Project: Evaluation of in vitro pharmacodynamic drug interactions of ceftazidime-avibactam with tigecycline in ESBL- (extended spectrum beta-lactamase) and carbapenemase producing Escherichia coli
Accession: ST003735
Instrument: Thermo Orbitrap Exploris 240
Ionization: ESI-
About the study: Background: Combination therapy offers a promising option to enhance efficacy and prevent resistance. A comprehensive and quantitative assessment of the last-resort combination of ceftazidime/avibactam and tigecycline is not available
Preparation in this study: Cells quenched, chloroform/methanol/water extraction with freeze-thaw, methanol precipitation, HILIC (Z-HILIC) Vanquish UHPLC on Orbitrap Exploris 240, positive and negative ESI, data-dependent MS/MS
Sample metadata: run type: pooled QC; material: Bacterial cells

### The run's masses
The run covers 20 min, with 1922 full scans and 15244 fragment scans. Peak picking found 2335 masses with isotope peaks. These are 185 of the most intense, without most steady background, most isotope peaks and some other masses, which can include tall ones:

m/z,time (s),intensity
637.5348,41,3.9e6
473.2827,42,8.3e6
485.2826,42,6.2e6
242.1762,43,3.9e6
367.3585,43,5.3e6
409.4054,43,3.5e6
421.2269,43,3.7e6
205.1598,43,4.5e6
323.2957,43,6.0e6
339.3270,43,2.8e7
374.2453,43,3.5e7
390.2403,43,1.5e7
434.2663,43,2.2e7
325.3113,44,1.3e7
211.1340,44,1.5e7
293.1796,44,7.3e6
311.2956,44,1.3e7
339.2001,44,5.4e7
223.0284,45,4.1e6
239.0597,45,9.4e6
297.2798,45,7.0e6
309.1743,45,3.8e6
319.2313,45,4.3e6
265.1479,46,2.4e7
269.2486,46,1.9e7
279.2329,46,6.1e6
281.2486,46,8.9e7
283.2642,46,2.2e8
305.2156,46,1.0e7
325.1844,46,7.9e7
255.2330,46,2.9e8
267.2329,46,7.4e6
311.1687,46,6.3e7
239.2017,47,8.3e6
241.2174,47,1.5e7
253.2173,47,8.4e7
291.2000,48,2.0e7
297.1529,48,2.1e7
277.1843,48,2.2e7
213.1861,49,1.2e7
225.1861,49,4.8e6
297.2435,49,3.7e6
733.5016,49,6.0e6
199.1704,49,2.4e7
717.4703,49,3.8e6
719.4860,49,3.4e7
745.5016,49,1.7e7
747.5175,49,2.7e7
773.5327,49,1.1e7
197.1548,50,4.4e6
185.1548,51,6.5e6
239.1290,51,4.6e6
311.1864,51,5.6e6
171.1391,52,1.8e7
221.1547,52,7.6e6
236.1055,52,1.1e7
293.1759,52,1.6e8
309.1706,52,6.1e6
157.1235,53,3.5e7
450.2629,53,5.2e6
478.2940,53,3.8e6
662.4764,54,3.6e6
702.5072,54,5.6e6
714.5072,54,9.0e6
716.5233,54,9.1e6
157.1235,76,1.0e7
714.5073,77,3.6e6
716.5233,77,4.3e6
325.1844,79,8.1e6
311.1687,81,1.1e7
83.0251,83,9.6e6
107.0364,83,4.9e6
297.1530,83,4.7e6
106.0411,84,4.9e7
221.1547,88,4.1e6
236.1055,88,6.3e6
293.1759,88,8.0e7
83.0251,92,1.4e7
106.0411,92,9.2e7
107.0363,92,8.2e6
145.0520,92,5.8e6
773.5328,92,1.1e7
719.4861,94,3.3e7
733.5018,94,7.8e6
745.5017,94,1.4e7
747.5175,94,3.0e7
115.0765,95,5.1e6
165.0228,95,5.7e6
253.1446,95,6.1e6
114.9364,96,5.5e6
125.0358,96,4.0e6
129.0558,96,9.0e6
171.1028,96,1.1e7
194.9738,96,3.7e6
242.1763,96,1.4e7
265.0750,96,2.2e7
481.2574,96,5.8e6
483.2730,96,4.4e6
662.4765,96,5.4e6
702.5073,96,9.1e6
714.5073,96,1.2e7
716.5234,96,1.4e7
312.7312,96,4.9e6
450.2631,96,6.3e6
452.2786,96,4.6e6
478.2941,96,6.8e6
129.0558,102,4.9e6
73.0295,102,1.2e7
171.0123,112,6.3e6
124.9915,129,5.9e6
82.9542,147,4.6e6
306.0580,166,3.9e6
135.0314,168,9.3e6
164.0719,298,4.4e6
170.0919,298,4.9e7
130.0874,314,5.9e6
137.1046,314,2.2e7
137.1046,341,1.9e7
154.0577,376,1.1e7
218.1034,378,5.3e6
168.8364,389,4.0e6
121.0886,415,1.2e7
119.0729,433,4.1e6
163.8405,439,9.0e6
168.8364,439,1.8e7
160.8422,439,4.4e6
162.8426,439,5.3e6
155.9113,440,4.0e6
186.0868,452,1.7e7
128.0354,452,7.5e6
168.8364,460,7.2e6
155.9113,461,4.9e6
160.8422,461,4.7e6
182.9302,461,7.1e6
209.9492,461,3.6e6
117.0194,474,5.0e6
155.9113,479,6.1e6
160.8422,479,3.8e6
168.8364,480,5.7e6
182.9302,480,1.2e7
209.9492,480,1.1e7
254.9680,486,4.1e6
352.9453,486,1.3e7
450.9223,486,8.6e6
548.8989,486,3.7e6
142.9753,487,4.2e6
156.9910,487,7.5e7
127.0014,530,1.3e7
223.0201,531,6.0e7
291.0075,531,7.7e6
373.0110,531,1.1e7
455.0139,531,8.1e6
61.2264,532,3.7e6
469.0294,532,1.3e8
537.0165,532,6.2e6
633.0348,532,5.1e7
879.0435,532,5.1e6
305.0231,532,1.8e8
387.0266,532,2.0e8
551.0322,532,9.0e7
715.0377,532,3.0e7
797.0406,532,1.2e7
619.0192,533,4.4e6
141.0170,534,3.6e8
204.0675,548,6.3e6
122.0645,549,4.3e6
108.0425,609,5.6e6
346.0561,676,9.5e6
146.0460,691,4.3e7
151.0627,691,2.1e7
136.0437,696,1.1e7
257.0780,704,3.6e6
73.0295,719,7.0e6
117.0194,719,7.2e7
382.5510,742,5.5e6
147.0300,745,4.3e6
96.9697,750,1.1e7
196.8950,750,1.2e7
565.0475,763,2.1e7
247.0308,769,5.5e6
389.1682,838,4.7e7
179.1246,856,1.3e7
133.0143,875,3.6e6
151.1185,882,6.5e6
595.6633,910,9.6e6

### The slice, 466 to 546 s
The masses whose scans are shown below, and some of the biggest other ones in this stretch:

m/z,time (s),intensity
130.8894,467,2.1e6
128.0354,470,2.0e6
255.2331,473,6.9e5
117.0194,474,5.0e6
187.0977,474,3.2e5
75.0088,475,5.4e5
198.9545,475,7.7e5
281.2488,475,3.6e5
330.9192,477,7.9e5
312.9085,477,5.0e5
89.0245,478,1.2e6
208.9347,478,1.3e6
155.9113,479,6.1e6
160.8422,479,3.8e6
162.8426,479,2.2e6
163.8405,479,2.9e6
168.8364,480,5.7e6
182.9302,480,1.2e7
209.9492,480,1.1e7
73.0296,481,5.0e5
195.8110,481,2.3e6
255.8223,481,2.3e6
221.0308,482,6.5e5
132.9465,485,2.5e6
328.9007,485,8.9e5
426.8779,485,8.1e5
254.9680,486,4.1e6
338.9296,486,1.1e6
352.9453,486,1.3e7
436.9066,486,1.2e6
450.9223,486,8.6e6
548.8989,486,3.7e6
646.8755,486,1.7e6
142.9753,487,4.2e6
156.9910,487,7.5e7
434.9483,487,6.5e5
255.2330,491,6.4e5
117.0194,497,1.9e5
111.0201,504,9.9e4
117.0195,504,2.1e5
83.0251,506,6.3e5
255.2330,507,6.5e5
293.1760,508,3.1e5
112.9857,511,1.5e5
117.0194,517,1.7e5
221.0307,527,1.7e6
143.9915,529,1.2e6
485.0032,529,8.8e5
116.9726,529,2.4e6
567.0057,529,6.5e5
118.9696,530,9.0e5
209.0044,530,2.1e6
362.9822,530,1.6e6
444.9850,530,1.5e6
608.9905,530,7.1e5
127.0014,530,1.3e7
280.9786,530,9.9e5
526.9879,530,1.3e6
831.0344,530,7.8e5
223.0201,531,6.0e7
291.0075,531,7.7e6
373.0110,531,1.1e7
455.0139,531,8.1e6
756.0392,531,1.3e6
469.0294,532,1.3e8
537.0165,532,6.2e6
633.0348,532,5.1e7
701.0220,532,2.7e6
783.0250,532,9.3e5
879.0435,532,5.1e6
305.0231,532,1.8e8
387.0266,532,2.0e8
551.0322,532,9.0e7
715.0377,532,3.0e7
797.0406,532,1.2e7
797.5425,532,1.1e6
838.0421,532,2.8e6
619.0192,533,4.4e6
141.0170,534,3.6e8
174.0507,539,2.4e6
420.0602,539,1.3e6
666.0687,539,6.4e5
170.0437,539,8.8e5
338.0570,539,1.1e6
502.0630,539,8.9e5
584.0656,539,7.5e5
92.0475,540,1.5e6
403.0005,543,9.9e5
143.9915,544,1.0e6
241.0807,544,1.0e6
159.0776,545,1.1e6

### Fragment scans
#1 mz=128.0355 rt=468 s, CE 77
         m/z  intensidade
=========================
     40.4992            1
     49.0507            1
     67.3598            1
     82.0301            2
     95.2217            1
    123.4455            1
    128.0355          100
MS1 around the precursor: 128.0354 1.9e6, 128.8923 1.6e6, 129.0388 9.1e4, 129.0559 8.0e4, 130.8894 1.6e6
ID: The ion is C5H6NO3-. This scan alone may not settle the call.

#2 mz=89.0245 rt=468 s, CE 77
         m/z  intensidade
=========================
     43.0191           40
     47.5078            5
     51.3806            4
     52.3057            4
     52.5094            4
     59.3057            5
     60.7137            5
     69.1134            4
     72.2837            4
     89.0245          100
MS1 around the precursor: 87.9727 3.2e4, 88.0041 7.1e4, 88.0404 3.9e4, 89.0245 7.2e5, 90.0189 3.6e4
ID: The ion is C3H5O3-. This scan alone may not settle the call. Estimated probability 0.98.
Fragment ions:
  43.0191 C2H3O- (loss of CH2O2)
  89.0245 C3H5O3- (precursor)

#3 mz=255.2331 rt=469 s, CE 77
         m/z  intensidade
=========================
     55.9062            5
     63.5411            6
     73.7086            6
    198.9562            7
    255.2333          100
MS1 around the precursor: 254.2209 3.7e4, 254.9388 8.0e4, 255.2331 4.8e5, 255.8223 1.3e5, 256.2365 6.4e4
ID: The ion is C16H31O2-. This scan alone may not settle the call.

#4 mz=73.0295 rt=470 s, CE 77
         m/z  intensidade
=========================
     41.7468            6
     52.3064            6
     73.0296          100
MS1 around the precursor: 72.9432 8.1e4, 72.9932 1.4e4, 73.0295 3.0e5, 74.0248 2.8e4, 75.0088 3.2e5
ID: The ion is C3H5O2-. This scan alone may not settle the call.

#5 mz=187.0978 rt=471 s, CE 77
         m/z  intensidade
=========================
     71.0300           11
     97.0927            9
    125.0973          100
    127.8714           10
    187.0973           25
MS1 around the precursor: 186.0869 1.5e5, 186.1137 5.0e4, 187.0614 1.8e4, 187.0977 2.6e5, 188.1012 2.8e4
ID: Likely formula C9H16O4 ([M-H]-, ion C9H15O4-). Estimated probability 0.90.
Fragment ions:
  125.0973 C8H13O- (loss of CH2O3)
  187.0973 C9H15O4- (precursor)
Ranked candidates for C9H16O4 [M-H]-:
  Azelaic acid, O=C(O)CCCCCCCC(=O)O: 0.48
  other: 0.52

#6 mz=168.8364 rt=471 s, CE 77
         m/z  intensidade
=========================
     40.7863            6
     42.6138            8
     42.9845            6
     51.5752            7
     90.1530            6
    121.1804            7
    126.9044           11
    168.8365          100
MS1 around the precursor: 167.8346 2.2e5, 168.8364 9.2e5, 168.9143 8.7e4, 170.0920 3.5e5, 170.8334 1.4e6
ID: Likely inorganic or metal-containing ion. This scan alone may not settle the call. Estimated probability 0.77.

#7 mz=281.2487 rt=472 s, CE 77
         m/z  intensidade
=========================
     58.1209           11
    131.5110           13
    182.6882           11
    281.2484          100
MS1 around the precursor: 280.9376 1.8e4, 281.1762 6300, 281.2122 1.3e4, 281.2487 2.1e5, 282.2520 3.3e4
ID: The ion is C18H33O2-. This scan alone may not settle the call.

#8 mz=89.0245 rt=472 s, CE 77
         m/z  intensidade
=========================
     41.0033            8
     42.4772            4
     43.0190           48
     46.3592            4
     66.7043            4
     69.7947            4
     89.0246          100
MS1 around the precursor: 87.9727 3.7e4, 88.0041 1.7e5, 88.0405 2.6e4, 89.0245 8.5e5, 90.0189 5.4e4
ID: The ion is C3H5O3-. Estimated probability 1.00.
Fragment ions:
  41.0033 C2HO- (loss of CH4O2)
  43.0190 C2H3O- (loss of CH2O2)
  89.0246 C3H5O3- (precursor)

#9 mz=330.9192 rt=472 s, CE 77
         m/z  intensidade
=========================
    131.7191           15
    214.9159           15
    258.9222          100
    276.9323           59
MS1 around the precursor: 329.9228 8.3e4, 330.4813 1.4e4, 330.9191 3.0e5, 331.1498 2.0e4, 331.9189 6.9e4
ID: Likely inorganic or metal-containing ion. Estimated probability 0.80.

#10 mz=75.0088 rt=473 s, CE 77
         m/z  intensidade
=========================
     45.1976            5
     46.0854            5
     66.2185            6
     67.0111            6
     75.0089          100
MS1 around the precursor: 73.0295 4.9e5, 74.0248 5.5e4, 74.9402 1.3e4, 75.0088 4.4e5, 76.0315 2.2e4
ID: The ion is C2H3O3-. This scan alone may not settle the call.

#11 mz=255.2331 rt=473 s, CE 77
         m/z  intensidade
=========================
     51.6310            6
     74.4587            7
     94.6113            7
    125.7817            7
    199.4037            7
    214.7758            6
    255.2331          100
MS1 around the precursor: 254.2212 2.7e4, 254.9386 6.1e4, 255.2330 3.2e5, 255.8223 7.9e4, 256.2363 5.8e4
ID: The ion is C16H31O2-. This scan alone may not settle the call.

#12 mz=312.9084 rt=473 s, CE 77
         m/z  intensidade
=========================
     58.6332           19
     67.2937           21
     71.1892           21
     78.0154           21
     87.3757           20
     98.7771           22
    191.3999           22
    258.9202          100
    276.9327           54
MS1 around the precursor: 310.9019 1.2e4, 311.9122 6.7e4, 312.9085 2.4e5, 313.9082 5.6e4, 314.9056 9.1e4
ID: Likely inorganic or metal-containing ion. This scan alone may not settle the call. Estimated probability 0.78.

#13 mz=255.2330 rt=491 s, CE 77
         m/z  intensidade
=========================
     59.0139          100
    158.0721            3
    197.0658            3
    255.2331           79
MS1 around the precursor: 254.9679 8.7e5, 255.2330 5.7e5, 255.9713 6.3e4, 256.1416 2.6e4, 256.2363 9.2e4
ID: The ion is C16H31O2-. Estimated probability 0.97.
Fragment ions:
  59.0139 C2H3O2-
  255.2331 C16H31O2- (precursor)
Ranked candidates for C16H32O2 [M-H]-:
  tetradecan-2-yl acetate, CCCCCCCCCCCCC(C)OC(C)=O: 0.17
  tetradecan-7-yl acetate, CCCCCCCC(CCCCCC)OC(C)=O: 0.10
  tetradecan-6-yl acetate, CCCCCCCCC(CCCCC)OC(C)=O: 0.09
  tetradecan-4-yl acetate, CCCCCCCCCCC(CCC)OC(C)=O: 0.05
  other: 0.59

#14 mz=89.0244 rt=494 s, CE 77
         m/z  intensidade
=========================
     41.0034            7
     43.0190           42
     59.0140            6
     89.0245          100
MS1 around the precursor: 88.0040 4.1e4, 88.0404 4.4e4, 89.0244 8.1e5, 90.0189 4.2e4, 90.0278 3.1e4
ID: The ion is C3H5O3-. Estimated probability 1.00.
Fragment ions:
  41.0034 C2HO- (loss of CH4O2)
  43.0190 C2H3O- (loss of CH2O2)
  59.0140 C2H3O2- (loss of CH2O)
  89.0245 C3H5O3- (precursor)

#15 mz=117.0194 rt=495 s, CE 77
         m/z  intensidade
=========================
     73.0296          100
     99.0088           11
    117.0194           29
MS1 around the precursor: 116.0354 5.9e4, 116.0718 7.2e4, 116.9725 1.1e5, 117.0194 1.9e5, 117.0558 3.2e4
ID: The ion is C4H5O4-. Estimated probability 1.00.
Fragment ions:
  73.0296 C3H5O2- (loss of CO2)
  99.0088 C4H3O3- (loss of H2O)
  117.0194 C4H5O4- (precursor)

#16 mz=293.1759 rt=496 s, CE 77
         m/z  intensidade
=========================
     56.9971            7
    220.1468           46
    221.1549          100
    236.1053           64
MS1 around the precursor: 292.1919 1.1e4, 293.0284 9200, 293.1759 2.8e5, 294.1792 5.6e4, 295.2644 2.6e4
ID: Likely formula C17H26O4 ([M-H]-, ion C17H25O4-). Estimated probability 0.98.
Fragment ions:
  220.1468 C14H20O2-•
  221.1549 C14H21O2- (loss of C3H4O2)
  236.1053 C13H16O4-•
Ranked candidates for C17H26O4 [M-H]-:
  CC(C)(C)C1=CC(O)(CCC(=O)O)C=C(C(C)(C)C)C1=O: 0.36
  CCOC(=O)C1=CC(O)(C(C)(C)C)C(=O)C(C(C)(C)C)=C1: 0.04
  (3,5-ditert-butyl-4-hydroxyphenyl) 3-hydroxypropanoate, CC(C)(C)c1cc(OC(=O)CCO)cc(C(C)(C)C)c1O: 0.04
  other: 0.56

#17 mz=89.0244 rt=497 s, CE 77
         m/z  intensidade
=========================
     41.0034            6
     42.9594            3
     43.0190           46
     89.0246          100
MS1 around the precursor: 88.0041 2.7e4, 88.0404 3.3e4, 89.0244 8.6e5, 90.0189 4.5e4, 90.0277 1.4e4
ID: The ion is C3H5O3-. Estimated probability 1.00.
Fragment ions:
  41.0034 C2HO- (loss of CH4O2)
  43.0190 C2H3O- (loss of CH2O2)
  89.0246 C3H5O3- (precursor)

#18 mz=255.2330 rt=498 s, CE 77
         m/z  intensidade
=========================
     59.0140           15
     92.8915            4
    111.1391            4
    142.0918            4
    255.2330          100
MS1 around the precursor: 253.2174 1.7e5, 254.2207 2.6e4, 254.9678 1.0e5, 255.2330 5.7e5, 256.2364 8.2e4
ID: The ion is C16H31O2-. Estimated probability 0.94.
Fragment ions:
  59.0140 C2H3O2-
  255.2330 C16H31O2- (precursor)
Ranked candidates for C16H32O2 [M-H]-:
  tetradecan-2-yl acetate, CCCCCCCCCCCCC(C)OC(C)=O: 0.14
  Tetradecyl acetate, CCCCCCCCCCCCCCOC(C)=O: 0.07
  tetradecan-6-yl acetate, CCCCCCCCC(CCCCC)OC(C)=O: 0.05
  tetradecan-7-yl acetate, CCCCCCCC(CCCCCC)OC(C)=O: 0.05
  other: 0.69

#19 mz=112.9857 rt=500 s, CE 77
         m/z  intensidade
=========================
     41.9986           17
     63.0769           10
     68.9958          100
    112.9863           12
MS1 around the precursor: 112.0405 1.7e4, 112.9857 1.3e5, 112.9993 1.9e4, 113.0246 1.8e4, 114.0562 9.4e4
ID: Likely formula C2HF3O2 ([M-H]-, ion C2F3O2-). Estimated probability 0.99.
Fragment ions:
  68.9958 CF3- (loss of CO2)
  112.9863 C2F3O2- (precursor)
Ranked candidates for C2HF3O2 [M-H]-:
  Trifluoroacetic acid, O=C(O)C(F)(F)F: 0.49
  2,2-difluoro-2-hydroxyacetyl fluoride, O=C(F)C(O)(F)F: 0.11
  3,3,4-trifluorodioxetane, FC1OOC1(F)F: 0.04
  other: 0.36

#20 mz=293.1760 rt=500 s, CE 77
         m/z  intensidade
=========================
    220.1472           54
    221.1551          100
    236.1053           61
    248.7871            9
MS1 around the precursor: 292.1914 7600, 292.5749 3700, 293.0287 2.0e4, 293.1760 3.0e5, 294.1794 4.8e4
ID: Likely formula C17H26O4 ([M-H]-, ion C17H25O4-). Estimated probability 0.97.
Fragment ions:
  220.1472 C14H20O2-•
  221.1551 C14H21O2- (loss of C3H4O2)
  236.1053 C13H16O4-•
Ranked candidates for C17H26O4 [M-H]-:
  CC(C)(C)C1=CC(O)(CCC(=O)O)C=C(C(C)(C)C)C1=O: 0.36
  CCOC(=O)C1=CC(O)(C(C)(C)C)C(=O)C(C(C)(C)C)=C1: 0.04
  (3,5-ditert-butyl-4-hydroxyphenyl) 3-hydroxypropanoate, CC(C)(C)c1cc(OC(=O)CCO)cc(C(C)(C)C)c1O: 0.04
  other: 0.56

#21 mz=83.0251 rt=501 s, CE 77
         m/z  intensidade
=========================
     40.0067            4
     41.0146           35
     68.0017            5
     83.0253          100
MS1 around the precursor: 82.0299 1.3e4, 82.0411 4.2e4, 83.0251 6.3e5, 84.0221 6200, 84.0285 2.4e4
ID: Likely formula C3H4N2O ([M-H]-, ion C3H3N2O-). Estimated probability 0.99.
Fragment ions:
  68.0017 C2N2O-•
  83.0253 C3H3N2O- (precursor)
Ranked candidates for C3H4N2O [M-H]-:
  N-cyanoacetamide, CC(=O)NC#N: 0.43
  other: 0.57

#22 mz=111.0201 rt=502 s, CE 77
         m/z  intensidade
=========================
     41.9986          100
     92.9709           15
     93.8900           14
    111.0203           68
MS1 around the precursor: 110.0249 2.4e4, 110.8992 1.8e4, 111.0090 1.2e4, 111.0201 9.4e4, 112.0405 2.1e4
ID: The ion is C4H3N2O2-. Estimated probability 1.00.
Fragment ions:
  41.9986 CNO- (loss of C3H3NO)
  111.0203 C4H3N2O2- (precursor)

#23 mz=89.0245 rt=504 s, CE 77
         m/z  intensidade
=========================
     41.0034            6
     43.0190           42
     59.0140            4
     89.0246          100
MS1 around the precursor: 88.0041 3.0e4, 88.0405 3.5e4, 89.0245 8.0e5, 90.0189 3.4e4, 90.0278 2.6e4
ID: The ion is C3H5O3-. Estimated probability 1.00.
Fragment ions:
  41.0034 C2HO- (loss of CH4O2)
  43.0190 C2H3O- (loss of CH2O2)
  59.0140 C2H3O2- (loss of CH2O)
  89.0246 C3H5O3- (precursor)

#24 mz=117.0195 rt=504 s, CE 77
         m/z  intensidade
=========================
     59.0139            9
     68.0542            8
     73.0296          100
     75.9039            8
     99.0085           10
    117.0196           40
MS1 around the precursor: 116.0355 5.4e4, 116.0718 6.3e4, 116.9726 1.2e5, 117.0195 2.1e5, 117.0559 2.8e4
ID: The ion is C4H5O4-. Estimated probability 1.00.
Fragment ions:
  59.0139 C2H3O2- (loss of C2H2O2)
  73.0296 C3H5O2- (loss of CO2)
  99.0085 C4H3O3- (loss of H2O)
  117.0196 C4H5O4- (precursor)

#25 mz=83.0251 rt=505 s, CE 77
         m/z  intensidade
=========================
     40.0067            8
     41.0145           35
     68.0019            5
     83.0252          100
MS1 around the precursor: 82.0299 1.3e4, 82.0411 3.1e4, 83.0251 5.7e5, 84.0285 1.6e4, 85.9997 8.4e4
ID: Likely formula C3H4N2O ([M-H]-, ion C3H3N2O-). Estimated probability 0.99.
Fragment ions:
  68.0019 C2N2O-•
  83.0252 C3H3N2O- (precursor)
Ranked candidates for C3H4N2O [M-H]-:
  N-cyanoacetamide, CC(=O)NC#N: 0.43
  other: 0.57

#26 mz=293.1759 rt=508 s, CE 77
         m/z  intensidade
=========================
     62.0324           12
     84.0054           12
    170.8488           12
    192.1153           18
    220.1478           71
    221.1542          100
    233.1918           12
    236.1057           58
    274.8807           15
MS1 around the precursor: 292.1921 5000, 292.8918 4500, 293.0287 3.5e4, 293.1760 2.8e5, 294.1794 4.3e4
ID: The ion is best explained as C17H25O4-.
Fragment ions:
  192.1153 C12H16O2-•
  220.1478 C14H20O2-•
  221.1542 C14H21O2- (loss of C3H4O2)
  236.1057 C13H16O4-•

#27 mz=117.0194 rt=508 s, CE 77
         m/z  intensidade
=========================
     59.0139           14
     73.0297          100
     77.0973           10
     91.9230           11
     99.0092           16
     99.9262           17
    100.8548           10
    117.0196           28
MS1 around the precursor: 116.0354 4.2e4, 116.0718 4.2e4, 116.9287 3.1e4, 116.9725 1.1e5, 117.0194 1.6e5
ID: The ion is C4H5O4-. Estimated probability 1.00.
Fragment ions:
  59.0139 C2H3O2- (loss of C2H2O2)
  73.0297 C3H5O2- (loss of CO2)
  99.0092 C4H3O3- (loss of H2O)
  117.0196 C4H5O4- (precursor)

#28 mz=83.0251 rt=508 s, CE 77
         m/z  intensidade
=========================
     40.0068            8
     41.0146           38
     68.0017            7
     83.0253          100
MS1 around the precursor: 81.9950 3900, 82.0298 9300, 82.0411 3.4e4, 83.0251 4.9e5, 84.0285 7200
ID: Likely formula C3H4N2O ([M-H]-, ion C3H3N2O-). Estimated probability 0.99.
Fragment ions:
  68.0017 C2N2O-•
  83.0253 C3H3N2O- (precursor)
Ranked candidates for C3H4N2O [M-H]-:
  N-cyanoacetamide, CC(=O)NC#N: 0.43
  other: 0.57

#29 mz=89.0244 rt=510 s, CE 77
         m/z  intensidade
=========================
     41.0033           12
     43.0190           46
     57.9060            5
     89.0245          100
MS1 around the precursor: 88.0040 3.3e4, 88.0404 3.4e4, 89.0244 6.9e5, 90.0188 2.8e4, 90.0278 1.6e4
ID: The ion is C3H5O3-. Estimated probability 1.00.
Fragment ions:
  41.0033 C2HO- (loss of CH4O2)
  43.0190 C2H3O- (loss of CH2O2)
  89.0245 C3H5O3- (precursor)

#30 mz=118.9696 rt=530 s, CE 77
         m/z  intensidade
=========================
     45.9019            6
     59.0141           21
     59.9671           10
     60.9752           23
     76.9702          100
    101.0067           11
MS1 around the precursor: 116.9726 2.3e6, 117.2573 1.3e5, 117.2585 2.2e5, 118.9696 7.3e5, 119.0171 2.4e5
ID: Likely inorganic or metal-containing ion. Estimated probability 0.80.

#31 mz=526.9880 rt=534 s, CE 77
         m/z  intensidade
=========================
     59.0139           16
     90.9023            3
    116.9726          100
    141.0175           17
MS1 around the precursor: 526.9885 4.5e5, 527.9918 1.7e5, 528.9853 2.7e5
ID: Likely inorganic or metal-containing ion. Estimated probability 0.80.

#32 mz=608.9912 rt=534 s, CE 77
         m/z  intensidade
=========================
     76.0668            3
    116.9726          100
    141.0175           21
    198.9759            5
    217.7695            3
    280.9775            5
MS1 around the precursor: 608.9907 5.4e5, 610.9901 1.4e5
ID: Likely inorganic or metal-containing ion. Estimated probability 0.80.

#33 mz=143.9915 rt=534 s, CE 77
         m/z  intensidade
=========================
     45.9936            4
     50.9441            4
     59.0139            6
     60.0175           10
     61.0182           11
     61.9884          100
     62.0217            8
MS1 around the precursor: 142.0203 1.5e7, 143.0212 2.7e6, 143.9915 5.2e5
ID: Reads as salt cluster ion (C2H3NO5Na-). Estimated probability 0.97.

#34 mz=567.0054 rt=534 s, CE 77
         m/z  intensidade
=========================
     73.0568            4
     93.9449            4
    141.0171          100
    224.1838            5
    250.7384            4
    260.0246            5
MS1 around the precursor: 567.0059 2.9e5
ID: Reads as salt cluster ion (C12H21O16PNa5-). This scan alone may not settle the call. Estimated probability 0.74.

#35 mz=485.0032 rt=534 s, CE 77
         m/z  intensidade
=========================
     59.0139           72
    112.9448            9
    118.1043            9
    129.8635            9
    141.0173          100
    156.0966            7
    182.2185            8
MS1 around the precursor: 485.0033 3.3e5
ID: Reads as salt cluster ion (C12H18O12Na4K-). This scan alone may not settle the call. Estimated probability 0.80.

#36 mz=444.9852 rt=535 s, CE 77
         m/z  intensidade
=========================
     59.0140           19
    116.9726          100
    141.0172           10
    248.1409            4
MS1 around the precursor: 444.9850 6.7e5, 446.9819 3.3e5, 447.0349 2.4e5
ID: Likely inorganic or metal-containing ion. This scan alone may not settle the call. Estimated probability 0.78.

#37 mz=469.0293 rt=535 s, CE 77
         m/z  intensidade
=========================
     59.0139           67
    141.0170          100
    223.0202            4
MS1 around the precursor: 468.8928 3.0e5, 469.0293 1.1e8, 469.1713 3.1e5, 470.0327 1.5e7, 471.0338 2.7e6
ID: Reads as salt cluster ion (C12H18O12Na5-). Estimated probability 0.92.

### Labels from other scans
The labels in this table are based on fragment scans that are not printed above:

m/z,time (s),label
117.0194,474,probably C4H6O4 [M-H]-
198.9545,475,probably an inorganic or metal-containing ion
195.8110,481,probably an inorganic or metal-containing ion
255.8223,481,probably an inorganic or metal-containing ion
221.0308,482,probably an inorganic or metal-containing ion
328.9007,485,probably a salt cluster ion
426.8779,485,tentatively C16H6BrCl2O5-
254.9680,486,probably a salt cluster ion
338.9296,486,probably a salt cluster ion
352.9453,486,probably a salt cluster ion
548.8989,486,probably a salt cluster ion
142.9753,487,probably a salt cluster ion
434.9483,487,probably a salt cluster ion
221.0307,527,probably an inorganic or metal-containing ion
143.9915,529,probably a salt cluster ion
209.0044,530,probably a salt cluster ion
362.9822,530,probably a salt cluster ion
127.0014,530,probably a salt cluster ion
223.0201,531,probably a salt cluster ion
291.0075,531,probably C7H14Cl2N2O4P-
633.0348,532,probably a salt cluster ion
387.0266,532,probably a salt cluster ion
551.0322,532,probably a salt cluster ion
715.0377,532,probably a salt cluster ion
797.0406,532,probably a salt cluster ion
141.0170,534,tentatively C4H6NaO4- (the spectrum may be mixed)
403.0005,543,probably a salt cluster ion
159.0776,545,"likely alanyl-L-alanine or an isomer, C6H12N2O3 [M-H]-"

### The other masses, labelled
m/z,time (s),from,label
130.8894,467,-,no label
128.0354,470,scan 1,probably C5H6NO3-
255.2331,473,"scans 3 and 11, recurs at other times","probably C16H31O2- (perhaps background, or a peak's tail)"
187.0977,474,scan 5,probably C9H16O4 [M-H]-
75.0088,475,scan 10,probably C2H3O3-
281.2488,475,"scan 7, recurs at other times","probably C18H33O2- (perhaps background, or a peak's tail)"
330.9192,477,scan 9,probably an inorganic or metal-containing ion
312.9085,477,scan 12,probably an inorganic or metal-containing ion
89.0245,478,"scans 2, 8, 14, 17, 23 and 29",probably C3H5O3-
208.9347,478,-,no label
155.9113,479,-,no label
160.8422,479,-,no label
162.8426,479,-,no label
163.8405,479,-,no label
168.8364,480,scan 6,probably an inorganic or metal-containing ion
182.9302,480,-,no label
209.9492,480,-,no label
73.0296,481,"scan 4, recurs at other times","probably C3H5O2- (perhaps background, or a peak's tail)"
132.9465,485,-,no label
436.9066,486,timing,probably [M+HCOO]- of the molecule that gives 426.8779 (tentatively C16H6BrClO5)
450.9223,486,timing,probably [M+CH3COO]- of the molecule that gives 426.8779 (tentatively C16H6BrClO5)
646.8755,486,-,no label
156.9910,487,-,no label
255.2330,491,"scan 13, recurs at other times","C16H31O2- (perhaps background, or a peak's tail)"
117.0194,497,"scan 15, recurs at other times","C4H5O4- (perhaps background, or a peak's tail)"
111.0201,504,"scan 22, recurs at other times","C4H3N2O2- (perhaps background, or a peak's tail)"
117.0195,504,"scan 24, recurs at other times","C4H5O4- (perhaps background, or a peak's tail)"
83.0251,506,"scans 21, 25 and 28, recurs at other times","probably C3H4N2O [M-H]- (perhaps background, or a peak's tail)"
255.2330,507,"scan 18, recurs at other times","C16H31O2- (perhaps background, or a peak's tail)"
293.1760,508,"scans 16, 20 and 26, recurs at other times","probably C17H26O4 [M-H]- (perhaps background, or a peak's tail)"
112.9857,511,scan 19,probably C2HF3O2 [M-H]-
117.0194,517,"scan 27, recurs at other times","C4H5O4- (perhaps background, or a peak's tail)"
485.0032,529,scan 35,probably a salt cluster ion
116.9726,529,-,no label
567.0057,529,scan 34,probably a salt cluster ion
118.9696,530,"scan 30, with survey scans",probably an isotope peak of 116.9726
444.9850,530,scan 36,probably an inorganic or metal-containing ion
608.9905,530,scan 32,probably an inorganic or metal-containing ion
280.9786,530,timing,probably [M+Cl]- of the molecule that gives 291.0075 (C6H13Cl2N2O2P)
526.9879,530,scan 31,probably an inorganic or metal-containing ion
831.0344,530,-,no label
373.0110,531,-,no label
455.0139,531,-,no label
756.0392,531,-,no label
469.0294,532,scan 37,probably a salt cluster ion
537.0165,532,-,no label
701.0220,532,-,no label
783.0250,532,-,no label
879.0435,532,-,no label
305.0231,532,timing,probably [M+CH3COO]- of the molecule that gives 291.0075 (C6H13Cl2N2O2P)
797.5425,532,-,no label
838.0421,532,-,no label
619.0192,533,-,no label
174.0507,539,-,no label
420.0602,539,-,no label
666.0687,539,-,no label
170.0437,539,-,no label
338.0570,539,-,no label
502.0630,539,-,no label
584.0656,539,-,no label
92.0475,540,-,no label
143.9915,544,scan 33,probably a salt cluster ion
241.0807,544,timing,probably [M-H+CH3COONa]- of the molecule that gives 159.0776 (likely alanyl-L-alanine or an isomer)

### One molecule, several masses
- At 485 s, 3 masses probably come from one molecule, C16H6BrClO5: 426.8779 [M+Cl]-, 436.9066 [M+HCOO]- and 450.9223 [M+CH3COO]-.
- At 531 s, 3 masses probably come from one molecule, C6H13Cl2N2O2P: 291.0075 [M+HCOO]-, 305.0231 [M+CH3COO]- and 280.9786 [M+Cl]-.
- At 545 s, 2 masses probably come from one molecule, likely alanyl-L-alanine or an isomer (C6H12N2O3): 159.0776 [M-H]- and 241.0807 [M-H+CH3COONa]-.